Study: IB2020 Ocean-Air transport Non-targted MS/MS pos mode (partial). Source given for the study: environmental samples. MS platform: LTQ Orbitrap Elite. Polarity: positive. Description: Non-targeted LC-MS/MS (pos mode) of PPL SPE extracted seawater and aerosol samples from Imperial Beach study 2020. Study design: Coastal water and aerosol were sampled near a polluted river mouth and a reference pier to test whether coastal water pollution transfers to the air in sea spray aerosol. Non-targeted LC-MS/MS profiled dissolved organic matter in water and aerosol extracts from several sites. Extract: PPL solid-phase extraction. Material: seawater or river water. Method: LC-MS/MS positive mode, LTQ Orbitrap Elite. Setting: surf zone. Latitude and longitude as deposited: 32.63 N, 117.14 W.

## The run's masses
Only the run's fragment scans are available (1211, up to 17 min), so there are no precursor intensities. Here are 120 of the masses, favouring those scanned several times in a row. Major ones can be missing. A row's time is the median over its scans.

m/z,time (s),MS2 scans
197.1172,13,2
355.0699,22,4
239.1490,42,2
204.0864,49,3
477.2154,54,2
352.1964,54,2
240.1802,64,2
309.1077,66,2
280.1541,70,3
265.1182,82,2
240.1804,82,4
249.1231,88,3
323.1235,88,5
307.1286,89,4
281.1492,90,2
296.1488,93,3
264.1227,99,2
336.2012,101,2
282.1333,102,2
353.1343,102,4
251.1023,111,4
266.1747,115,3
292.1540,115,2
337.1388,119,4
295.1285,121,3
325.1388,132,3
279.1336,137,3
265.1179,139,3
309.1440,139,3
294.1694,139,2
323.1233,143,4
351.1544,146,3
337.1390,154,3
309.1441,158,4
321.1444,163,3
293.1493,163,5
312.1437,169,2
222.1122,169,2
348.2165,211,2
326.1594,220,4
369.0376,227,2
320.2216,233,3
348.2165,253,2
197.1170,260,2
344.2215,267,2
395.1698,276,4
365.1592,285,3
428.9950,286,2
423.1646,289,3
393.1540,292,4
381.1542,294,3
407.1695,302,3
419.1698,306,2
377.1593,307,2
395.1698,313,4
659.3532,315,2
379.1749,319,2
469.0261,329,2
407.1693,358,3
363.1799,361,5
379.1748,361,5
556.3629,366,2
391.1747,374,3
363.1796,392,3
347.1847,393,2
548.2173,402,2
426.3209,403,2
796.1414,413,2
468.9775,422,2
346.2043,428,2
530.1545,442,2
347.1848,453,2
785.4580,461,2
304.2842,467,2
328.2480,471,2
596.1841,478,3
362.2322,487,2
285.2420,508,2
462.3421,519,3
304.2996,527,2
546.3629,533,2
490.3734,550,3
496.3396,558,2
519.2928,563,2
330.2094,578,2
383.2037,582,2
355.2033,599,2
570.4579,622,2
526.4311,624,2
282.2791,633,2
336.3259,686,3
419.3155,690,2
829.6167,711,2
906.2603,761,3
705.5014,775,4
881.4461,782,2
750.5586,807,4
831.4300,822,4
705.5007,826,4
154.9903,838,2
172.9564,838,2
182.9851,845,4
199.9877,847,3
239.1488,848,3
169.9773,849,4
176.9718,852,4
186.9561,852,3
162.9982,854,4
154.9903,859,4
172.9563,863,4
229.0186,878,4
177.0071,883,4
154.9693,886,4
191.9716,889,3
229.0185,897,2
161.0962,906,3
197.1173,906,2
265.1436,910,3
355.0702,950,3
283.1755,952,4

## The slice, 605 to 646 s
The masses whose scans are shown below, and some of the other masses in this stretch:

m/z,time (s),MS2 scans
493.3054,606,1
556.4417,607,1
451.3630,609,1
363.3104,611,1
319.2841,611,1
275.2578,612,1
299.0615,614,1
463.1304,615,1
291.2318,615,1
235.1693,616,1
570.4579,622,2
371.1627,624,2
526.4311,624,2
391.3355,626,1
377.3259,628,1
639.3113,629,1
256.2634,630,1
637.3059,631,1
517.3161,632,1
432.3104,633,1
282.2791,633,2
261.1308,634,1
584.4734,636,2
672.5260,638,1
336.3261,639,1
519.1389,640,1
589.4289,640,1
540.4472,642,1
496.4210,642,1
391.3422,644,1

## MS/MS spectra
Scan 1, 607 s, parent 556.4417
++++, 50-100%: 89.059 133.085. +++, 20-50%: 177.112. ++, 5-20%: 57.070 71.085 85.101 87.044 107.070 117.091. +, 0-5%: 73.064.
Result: [M+NH4]+ of C28H58O9; a weak lead is Octaethylene glycol monododecyl ether, CCCCCCCCCCCCOCCOCCOCCOCCOCCOCCOCCOCCO or something close to it. Estimated probability 0.56. Class: Organooxygen compounds.
Annotated peaks:
  57.070 C4H9+
  71.085 C5H11+
  73.064 C4H9O+
  85.101 C6H13+
  87.044 C4H7O2+
  89.059 C4H9O2+
  107.070 C4H11O3+
  117.091 C6H13O2+
  133.085 C6H13O3+
  177.112 C8H17O4+

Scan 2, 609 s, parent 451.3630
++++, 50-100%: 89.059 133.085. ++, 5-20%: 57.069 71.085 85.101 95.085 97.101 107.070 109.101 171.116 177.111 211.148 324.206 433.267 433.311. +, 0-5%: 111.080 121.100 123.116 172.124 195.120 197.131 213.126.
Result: C24H51O7+; most likely C24H50O7 as [M+H]+. No structure assigned. Estimated probability 0.76.
Candidates for C24H50O7 [M+H]+, with the chance of each:
  Hexaethylene glycol monododecyl ether, CCCCCCCCCCCCOCCOCCOCCOCCOCCOCCO 0.46
  CCCCCCCCCCCCC(O)COCCOCCOCCOCCOCCO 0.03
  something else 0.51
Annotated peaks:
  57.069 C4H9+
  71.085 C5H11+
  85.101 C6H13+
  95.085 C7H11+
  97.101 C7H13+
  107.070 C4H11O3+
  109.101 C8H13+
  111.080 C7H11O+
  121.100 C9H13+
  123.116 C9H15+
  171.116 C13H15+
  197.131 C15H17+
  211.148 C16H19+

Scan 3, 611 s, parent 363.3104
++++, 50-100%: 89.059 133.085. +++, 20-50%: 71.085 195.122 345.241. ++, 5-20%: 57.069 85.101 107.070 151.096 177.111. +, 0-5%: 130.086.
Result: [M+H]+ of C20H42O5; a weak lead is 3,6,9,12-Tetraoxatetracosan-1-ol, CCCCCCCCCCCCOCCOCCOCCOCCO or something close to it. Estimated probability 0.55. Class: Organooxygen compounds.
Annotated peaks:
  57.069 C4H9+
  71.085 C5H11+
  85.101 C6H13+
  107.070 C4H11O3+
  151.096 C6H15O4+
  195.122 C8H19O5+

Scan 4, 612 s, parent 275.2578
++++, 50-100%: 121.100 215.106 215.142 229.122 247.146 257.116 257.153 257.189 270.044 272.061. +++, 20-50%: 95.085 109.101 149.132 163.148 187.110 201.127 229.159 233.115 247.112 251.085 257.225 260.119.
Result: Ion formula C16H35O3+; adduct and structure open. A better scan would help confirm this.

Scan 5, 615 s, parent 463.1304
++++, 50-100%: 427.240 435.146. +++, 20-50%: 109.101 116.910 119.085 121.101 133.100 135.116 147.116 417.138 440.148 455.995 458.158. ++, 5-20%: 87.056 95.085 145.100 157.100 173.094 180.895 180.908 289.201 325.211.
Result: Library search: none. No confident formula. By mass alone: 157.100 C12H13+, 147.116 C11H15+, 135.116 C10H15+, 133.100 C10H13+, 121.101 C9H13+, 119.085 C9H11+, 109.101 C8H13+, 95.085 C7H11+.

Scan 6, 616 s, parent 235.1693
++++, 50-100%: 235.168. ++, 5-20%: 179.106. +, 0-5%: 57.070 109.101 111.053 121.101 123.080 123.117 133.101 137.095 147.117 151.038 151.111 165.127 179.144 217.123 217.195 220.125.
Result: Ion formula C15H23O2+; adduct and structure open.

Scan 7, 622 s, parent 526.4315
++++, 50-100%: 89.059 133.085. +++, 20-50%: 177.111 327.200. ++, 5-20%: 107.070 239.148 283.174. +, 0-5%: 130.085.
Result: C27H60NO8+; most likely C27H56O8 as [M+NH4]+. No structure assigned. Estimated probability 0.99. Class: Organooxygen compounds.
Candidates for C27H56O8 [M+NH4]+, with the chance of each:
  CCCCCCCCCCCCCOCCOCCOCCOCCOCCOCCOCCO 0.19
  CCCCCCCCCCCC(C)OCCOCCOCCOCCOCCOCCOCCO (in silico) 0.10
  something else 0.71
Annotated peaks:
  107.070 C4H11O3+
  239.148 C10H23O6+
  283.174 C12H27O7+
  327.200 C14H31O8+

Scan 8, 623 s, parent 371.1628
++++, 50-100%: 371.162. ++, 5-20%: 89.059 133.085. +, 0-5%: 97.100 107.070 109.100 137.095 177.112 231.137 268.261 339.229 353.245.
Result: Reads as siloxane background ion. A better scan would help confirm this. Estimated probability 0.93.

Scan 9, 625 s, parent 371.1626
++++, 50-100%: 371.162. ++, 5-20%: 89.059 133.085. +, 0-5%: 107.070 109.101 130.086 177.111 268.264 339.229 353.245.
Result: Reads as siloxane background ion. A better scan would help confirm this. Estimated probability 0.93.

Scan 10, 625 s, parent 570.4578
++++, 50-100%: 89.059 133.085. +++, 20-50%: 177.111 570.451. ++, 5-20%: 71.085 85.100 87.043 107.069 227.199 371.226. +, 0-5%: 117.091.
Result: C29H64NO9+; most likely C29H60O9 as [M+NH4]+. No structure assigned. Estimated probability 0.92. Class: Organooxygen compounds.
Candidates for C29H60O9 [M+NH4]+, with the chance of each:
  CCCCCCCCCCCC(C)OCCOCCOCCOCCOCCOCCOCCOCCO 0.26
  CCCCCCCCCCCCCOCCOCCOCCOCCOCCOCCOCCOCCO 0.14
  CCCCCCCCCCC(CC)OCCOCCOCCOCCOCCOCCOCCOCCO (in silico) 0.04
  CCCCCCC(CCCCCC)OCCOCCOCCOCCOCCOCCOCCOCCO (in silico) 0.03
  something else 0.53
Annotated peaks:
  71.085 C5H11+
  85.100 C6H13+
  87.043 C4H7O2+
  89.059 C4H9O2+
  107.069 C4H11O3+
  117.091 C6H13O2+
  133.085 C6H13O3+
  177.111 C8H17O4+
  227.199 C14H27O2+
  371.226 C16H35O9+
  570.451 C29H64NO9+ precursor

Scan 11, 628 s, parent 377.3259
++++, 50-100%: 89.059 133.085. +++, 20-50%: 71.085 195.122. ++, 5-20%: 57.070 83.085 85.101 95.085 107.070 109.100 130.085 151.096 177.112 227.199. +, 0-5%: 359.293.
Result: [M+H]+ of C21H44O5; a weak lead is 2-[2-[2-(2-tridecoxyethoxy)ethoxy]ethoxy]ethanol, CCCCCCCCCCCCCOCCOCCOCCOCCO or something close to it. Estimated probability 0.56. Class: Organooxygen compounds.
Annotated peaks:
  57.070 C4H9+
  71.085 C5H11+
  83.085 C6H11+
  85.101 C6H13+
  95.085 C7H11+
  107.070 C4H11O3+
  109.100 C8H13+
  151.096 C6H15O4+
  195.122 C8H19O5+

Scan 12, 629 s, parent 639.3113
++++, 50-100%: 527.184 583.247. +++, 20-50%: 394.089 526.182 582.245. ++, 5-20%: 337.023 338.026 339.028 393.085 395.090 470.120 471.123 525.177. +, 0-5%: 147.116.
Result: Ion formula probably C33H51O8P2+. What was isolated is the M+2 isotope of that ion.

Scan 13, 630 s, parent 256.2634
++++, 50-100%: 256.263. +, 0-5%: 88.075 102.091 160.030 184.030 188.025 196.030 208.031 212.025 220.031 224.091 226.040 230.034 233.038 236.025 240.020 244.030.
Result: Ion formula C16H34NO+; adduct and structure open. A better scan would help confirm this.

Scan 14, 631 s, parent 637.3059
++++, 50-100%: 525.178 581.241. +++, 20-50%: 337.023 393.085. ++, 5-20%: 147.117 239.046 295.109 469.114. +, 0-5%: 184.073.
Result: Tentatively CC(C)(C)c1ccc(OP2(=O)OCC3(CO2)COP(=O)(Oc2ccc(C(C)(C)C)cc2C(C)(C)C)OC3)c(C(C)(C)C)c1 (C33H50O8P2, [M+H]+). A better scan would help confirm this. Estimated probability 0.60.
Candidates for C33H50O8P2 [M+H]+, with the chance of each:
  CC(C)(C)c1ccc(OP2(=O)OCC3(CO2)COP(=O)(Oc2ccc(C(C)(C)C)cc2C(C)(C)C)OC3)c(C(C)(C)C)c1 0.60
  something else 0.40
Annotated peaks:
  147.117 C11H15+
  239.046 C11H12O4P+
  295.109 C15H20O4P+
  337.023 C11H15O8P2+
  393.085 C15H23O8P2+
  469.114 C21H27O8P2+
  525.178 C25H35O8P2+
  581.241 C29H43O8P2+

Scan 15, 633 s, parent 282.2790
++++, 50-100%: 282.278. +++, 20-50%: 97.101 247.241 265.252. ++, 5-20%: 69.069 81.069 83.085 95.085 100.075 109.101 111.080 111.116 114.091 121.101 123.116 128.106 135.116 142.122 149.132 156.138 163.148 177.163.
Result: Tentatively the lipid FA 18:1 amide (C18H35NO, [M+H]+). Estimated probability 0.51.
Annotated peaks:
  69.069 C5H9+
  81.069 C6H9+
  83.085 C6H11+
  95.085 C7H11+
  97.101 C7H13+
  100.075 C5H10NO+
  109.101 C8H13+
  111.080 C7H11O+
  111.116 C8H15+
  114.091 C6H12NO+
  121.101 C9H13+
  123.116 C9H15+
  128.106 C7H14NO+
  135.116 C10H15+
  142.122 C8H16NO+
  149.132 C11H17+
  156.138 C9H18NO+
  247.241 C18H31+
  265.252 C18H33O+
  282.278 C18H36NO+ precursor

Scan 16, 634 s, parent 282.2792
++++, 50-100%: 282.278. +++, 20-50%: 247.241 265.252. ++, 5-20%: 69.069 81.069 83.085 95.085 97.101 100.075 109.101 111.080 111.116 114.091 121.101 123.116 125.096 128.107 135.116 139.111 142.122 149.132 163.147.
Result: Tentatively the lipid FA 18:1 amide (C18H35NO, [M+H]+). Estimated probability 0.51.
Annotated peaks:
  69.069 C5H9+
  81.069 C6H9+
  83.085 C6H11+
  95.085 C7H11+
  97.101 C7H13+
  100.075 C5H10NO+
  109.101 C8H13+
  111.080 C7H11O+
  111.116 C8H15+
  114.091 C6H12NO+
  121.101 C9H13+
  123.116 C9H15+
  125.096 C8H13O+
  128.107 C7H14NO+
  135.116 C10H15+
  139.111 C9H15O+
  142.122 C8H16NO+
  149.132 C11H17+
  247.241 C18H31+
  265.252 C18H33O+
  282.278 C18H36NO+ precursor

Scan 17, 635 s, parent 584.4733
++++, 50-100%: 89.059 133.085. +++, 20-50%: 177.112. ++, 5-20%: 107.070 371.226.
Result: [M+NH4]+ of C30H62O9; a weak lead is CCCCCCCCCCCCCCOCCOCCOCCOCCOCCOCCOCCOCCO or something close to it. Estimated probability 0.60. Class: Organooxygen compounds.
Annotated peaks:
  89.059 C4H9O2+
  107.070 C4H11O3+
  133.085 C6H13O3+
  177.112 C8H17O4+
  371.226 C16H35O9+

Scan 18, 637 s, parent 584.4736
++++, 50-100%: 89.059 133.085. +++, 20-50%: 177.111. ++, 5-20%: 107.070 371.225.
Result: [M+NH4]+ of C30H62O9; a weak lead is CCCCCCCCCCCCCCOCCOCCOCCOCCOCCOCCOCCOCCO or something close to it. Estimated probability 0.59.
Annotated peaks:
  89.059 C4H9O2+
  107.070 C4H11O3+
  133.085 C6H13O3+
  177.111 C8H17O4+
  371.225 C16H35O9+

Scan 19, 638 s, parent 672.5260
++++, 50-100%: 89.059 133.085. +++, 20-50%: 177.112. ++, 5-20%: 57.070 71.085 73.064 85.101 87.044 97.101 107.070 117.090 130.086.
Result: [M+NH4]+ of C34H70O11; a weak lead is CCCCCCCCCCCCCCOCCOCCOCCOCCOCCOCCOCCOCCOCCOCCO or something close to it. Estimated probability 0.53. Class: Organooxygen compounds.
Candidates for C34H70O11 [M+NH4]+, with the chance of each:
  CCCCCCCCCCCCCCOCCOCCOCCOCCOCCOCCOCCOCCOCCOCCO 0.44
  something else 0.56
Annotated peaks:
  57.070 C4H9+
  71.085 C5H11+
  73.064 C4H9O+
  85.101 C6H13+
  87.044 C4H7O2+
  89.059 C4H9O2+
  97.101 C7H13+
  107.070 C4H11O3+
  117.090 C6H13O2+
  133.085 C6H13O3+
  177.112 C8H17O4+

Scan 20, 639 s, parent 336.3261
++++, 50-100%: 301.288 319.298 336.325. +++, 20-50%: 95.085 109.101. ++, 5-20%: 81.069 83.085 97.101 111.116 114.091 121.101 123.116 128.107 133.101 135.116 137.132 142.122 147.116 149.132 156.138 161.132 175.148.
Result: Ion formula C22H42NO+; adduct and structure open. Estimated probability 0.99.
Annotated peaks:
  81.069 C6H9+
  83.085 C6H11+
  95.085 C7H11+
  97.101 C7H13+
  109.101 C8H13+
  111.116 C8H15+
  114.091 C6H12NO+
  121.101 C9H13+
  123.116 C9H15+
  128.107 C7H14NO+
  133.101 C10H13+
  135.116 C10H15+
  137.132 C10H17+
  142.122 C8H16NO+
  147.116 C11H15+
  149.132 C11H17+
  156.138 C9H18NO+
  161.132 C12H17+
  175.148 C13H19+
  301.288 C22H37+
  319.298 C22H39O+
  336.325 C22H42NO+ precursor

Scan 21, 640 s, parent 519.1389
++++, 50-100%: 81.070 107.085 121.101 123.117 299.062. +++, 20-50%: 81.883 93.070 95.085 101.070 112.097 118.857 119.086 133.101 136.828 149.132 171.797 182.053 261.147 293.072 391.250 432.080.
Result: Reads as siloxane background ion. A better scan would help confirm this. Estimated probability 0.93.

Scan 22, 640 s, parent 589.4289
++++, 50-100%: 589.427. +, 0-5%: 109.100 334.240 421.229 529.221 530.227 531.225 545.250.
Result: Elutes with scan 17, and the two masses fit one molecule, C30H62O9, as [M+NH4]+ there and [M+Na]+ here. So this ion is probably C30H62NaO9+.

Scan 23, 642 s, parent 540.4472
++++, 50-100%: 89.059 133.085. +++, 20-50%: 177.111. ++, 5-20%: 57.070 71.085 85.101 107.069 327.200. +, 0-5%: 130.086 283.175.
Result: [M+NH4]+ of C28H58O8; a weak lead is CCCCCCCCCCCCCCOCCOCCOCCOCCOCCOCCOCCO or something close to it. Estimated probability 0.58. Class: Organooxygen compounds.
Annotated peaks:
  57.070 C4H9+
  71.085 C5H11+
  85.101 C6H13+
  107.069 C4H11O3+
  283.175 C12H27O7+
  327.200 C14H31O8+

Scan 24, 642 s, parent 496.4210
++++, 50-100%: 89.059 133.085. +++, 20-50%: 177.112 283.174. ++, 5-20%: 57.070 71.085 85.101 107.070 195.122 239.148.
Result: C26H58NO7+; most likely C26H54O7 as [M+NH4]+. No structure assigned. Estimated probability 0.89.
Annotated peaks:
  57.070 C4H9+
  71.085 C5H11+
  85.101 C6H13+
  107.070 C4H11O3+
  195.122 C8H19O5+
  239.148 C10H23O6+
  283.174 C12H27O7+

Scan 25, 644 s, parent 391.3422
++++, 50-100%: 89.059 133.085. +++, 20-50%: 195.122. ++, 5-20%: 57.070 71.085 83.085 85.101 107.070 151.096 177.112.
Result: [M+H]+ of C22H46O5; a weak lead is 2-[2-[2-(2-tetradecoxyethoxy)ethoxy]ethoxy]ethanol, CCCCCCCCCCCCCCOCCOCCOCCOCCO or something close to it. Estimated probability 0.70. Class: Organooxygen compounds.
Annotated peaks:
  57.070 C4H9+
  71.085 C5H11+
  83.085 C6H11+
  85.101 C6H13+
  107.070 C4H11O3+
  151.096 C6H15O4+
  195.122 C8H19O5+

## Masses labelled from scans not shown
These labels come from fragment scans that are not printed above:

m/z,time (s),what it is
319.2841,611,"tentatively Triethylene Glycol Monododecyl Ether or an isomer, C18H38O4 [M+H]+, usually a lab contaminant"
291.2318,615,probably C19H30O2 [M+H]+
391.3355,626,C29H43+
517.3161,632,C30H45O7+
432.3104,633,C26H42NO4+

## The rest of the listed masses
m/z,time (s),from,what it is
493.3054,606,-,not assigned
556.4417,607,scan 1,"tentatively Octaethylene glycol monododecyl ether or an isomer, C28H58O9 [M+NH4]+, usually a lab contaminant"
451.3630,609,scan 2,probably C24H50O7 [M+H]+
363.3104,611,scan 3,"tentatively 3,6,9,12-Tetraoxatetracosan-1-ol or an isomer, C20H42O5 [M+H]+, usually a lab contaminant"
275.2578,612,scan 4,probably C16H35O3+
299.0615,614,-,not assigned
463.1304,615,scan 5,not assigned
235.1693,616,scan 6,probably C15H23O2+
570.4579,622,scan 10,probably C29H60O9 [M+NH4]+
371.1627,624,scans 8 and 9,probably a siloxane background ion
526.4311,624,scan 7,probably C27H56O8 [M+NH4]+
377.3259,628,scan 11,"tentatively 2-[2-[2-(2-tridecoxyethoxy)ethoxy]ethoxy]ethanol or an isomer, C21H44O5 [M+H]+, usually a lab contaminant"
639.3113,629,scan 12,perhaps an isotope peak of C33H51O8P2+
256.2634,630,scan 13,probably C16H34NO+
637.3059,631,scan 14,"tentatively CC(C)(C)c1ccc(OP2(=O)OCC3(CO2)COP(=O)(Oc2ccc(C(C)(C)C)cc2C(C)(C)C)OC3)c(C(C)(C)C)c1, C33H50O8P2 [M+H]+, usually a lab contaminant"
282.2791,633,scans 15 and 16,"tentatively FA 18:1 amide, C18H35NO [M+H]+, usually a lab contaminant"
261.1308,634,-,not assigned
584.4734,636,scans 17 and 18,"tentatively CCCCCCCCCCCCCCOCCOCCOCCOCCOCCOCCOCCOCCO or an isomer, C30H62O9 [M+NH4]+, usually a lab contaminant"
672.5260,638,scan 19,"tentatively CCCCCCCCCCCCCCOCCOCCOCCOCCOCCOCCOCCOCCOCCOCCO or an isomer, C34H70O11 [M+NH4]+, usually a lab contaminant"
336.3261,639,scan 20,C22H42NO+
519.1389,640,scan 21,probably a siloxane background ion
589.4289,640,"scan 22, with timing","probably [M+Na]+ of the molecule that gives 584.4734 (tentatively CCCCCCCCCCCCCCOCCOCCOCCOCCOCCOCCOCCOCCO or an isomer), usually a lab contaminant"
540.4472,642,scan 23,"tentatively CCCCCCCCCCCCCCOCCOCCOCCOCCOCCOCCOCCO or an isomer, C28H58O8 [M+NH4]+, usually a lab contaminant"
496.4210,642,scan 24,probably C26H54O7 [M+NH4]+
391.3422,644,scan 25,"tentatively 2-[2-[2-(2-tetradecoxyethoxy)ethoxy]ethoxy]ethanol or an isomer, C22H46O5 [M+H]+, usually a lab contaminant"

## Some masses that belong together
- At 636 s, 2 masses probably come from one molecule, tentatively CCCCCCCCCCCCCCOCCOCCOCCOCCOCCOCCOCCOCCO or an isomer (C30H62O9), usually a lab contaminant: 584.4734 [M+NH4]+ and 589.4289 [M+Na]+.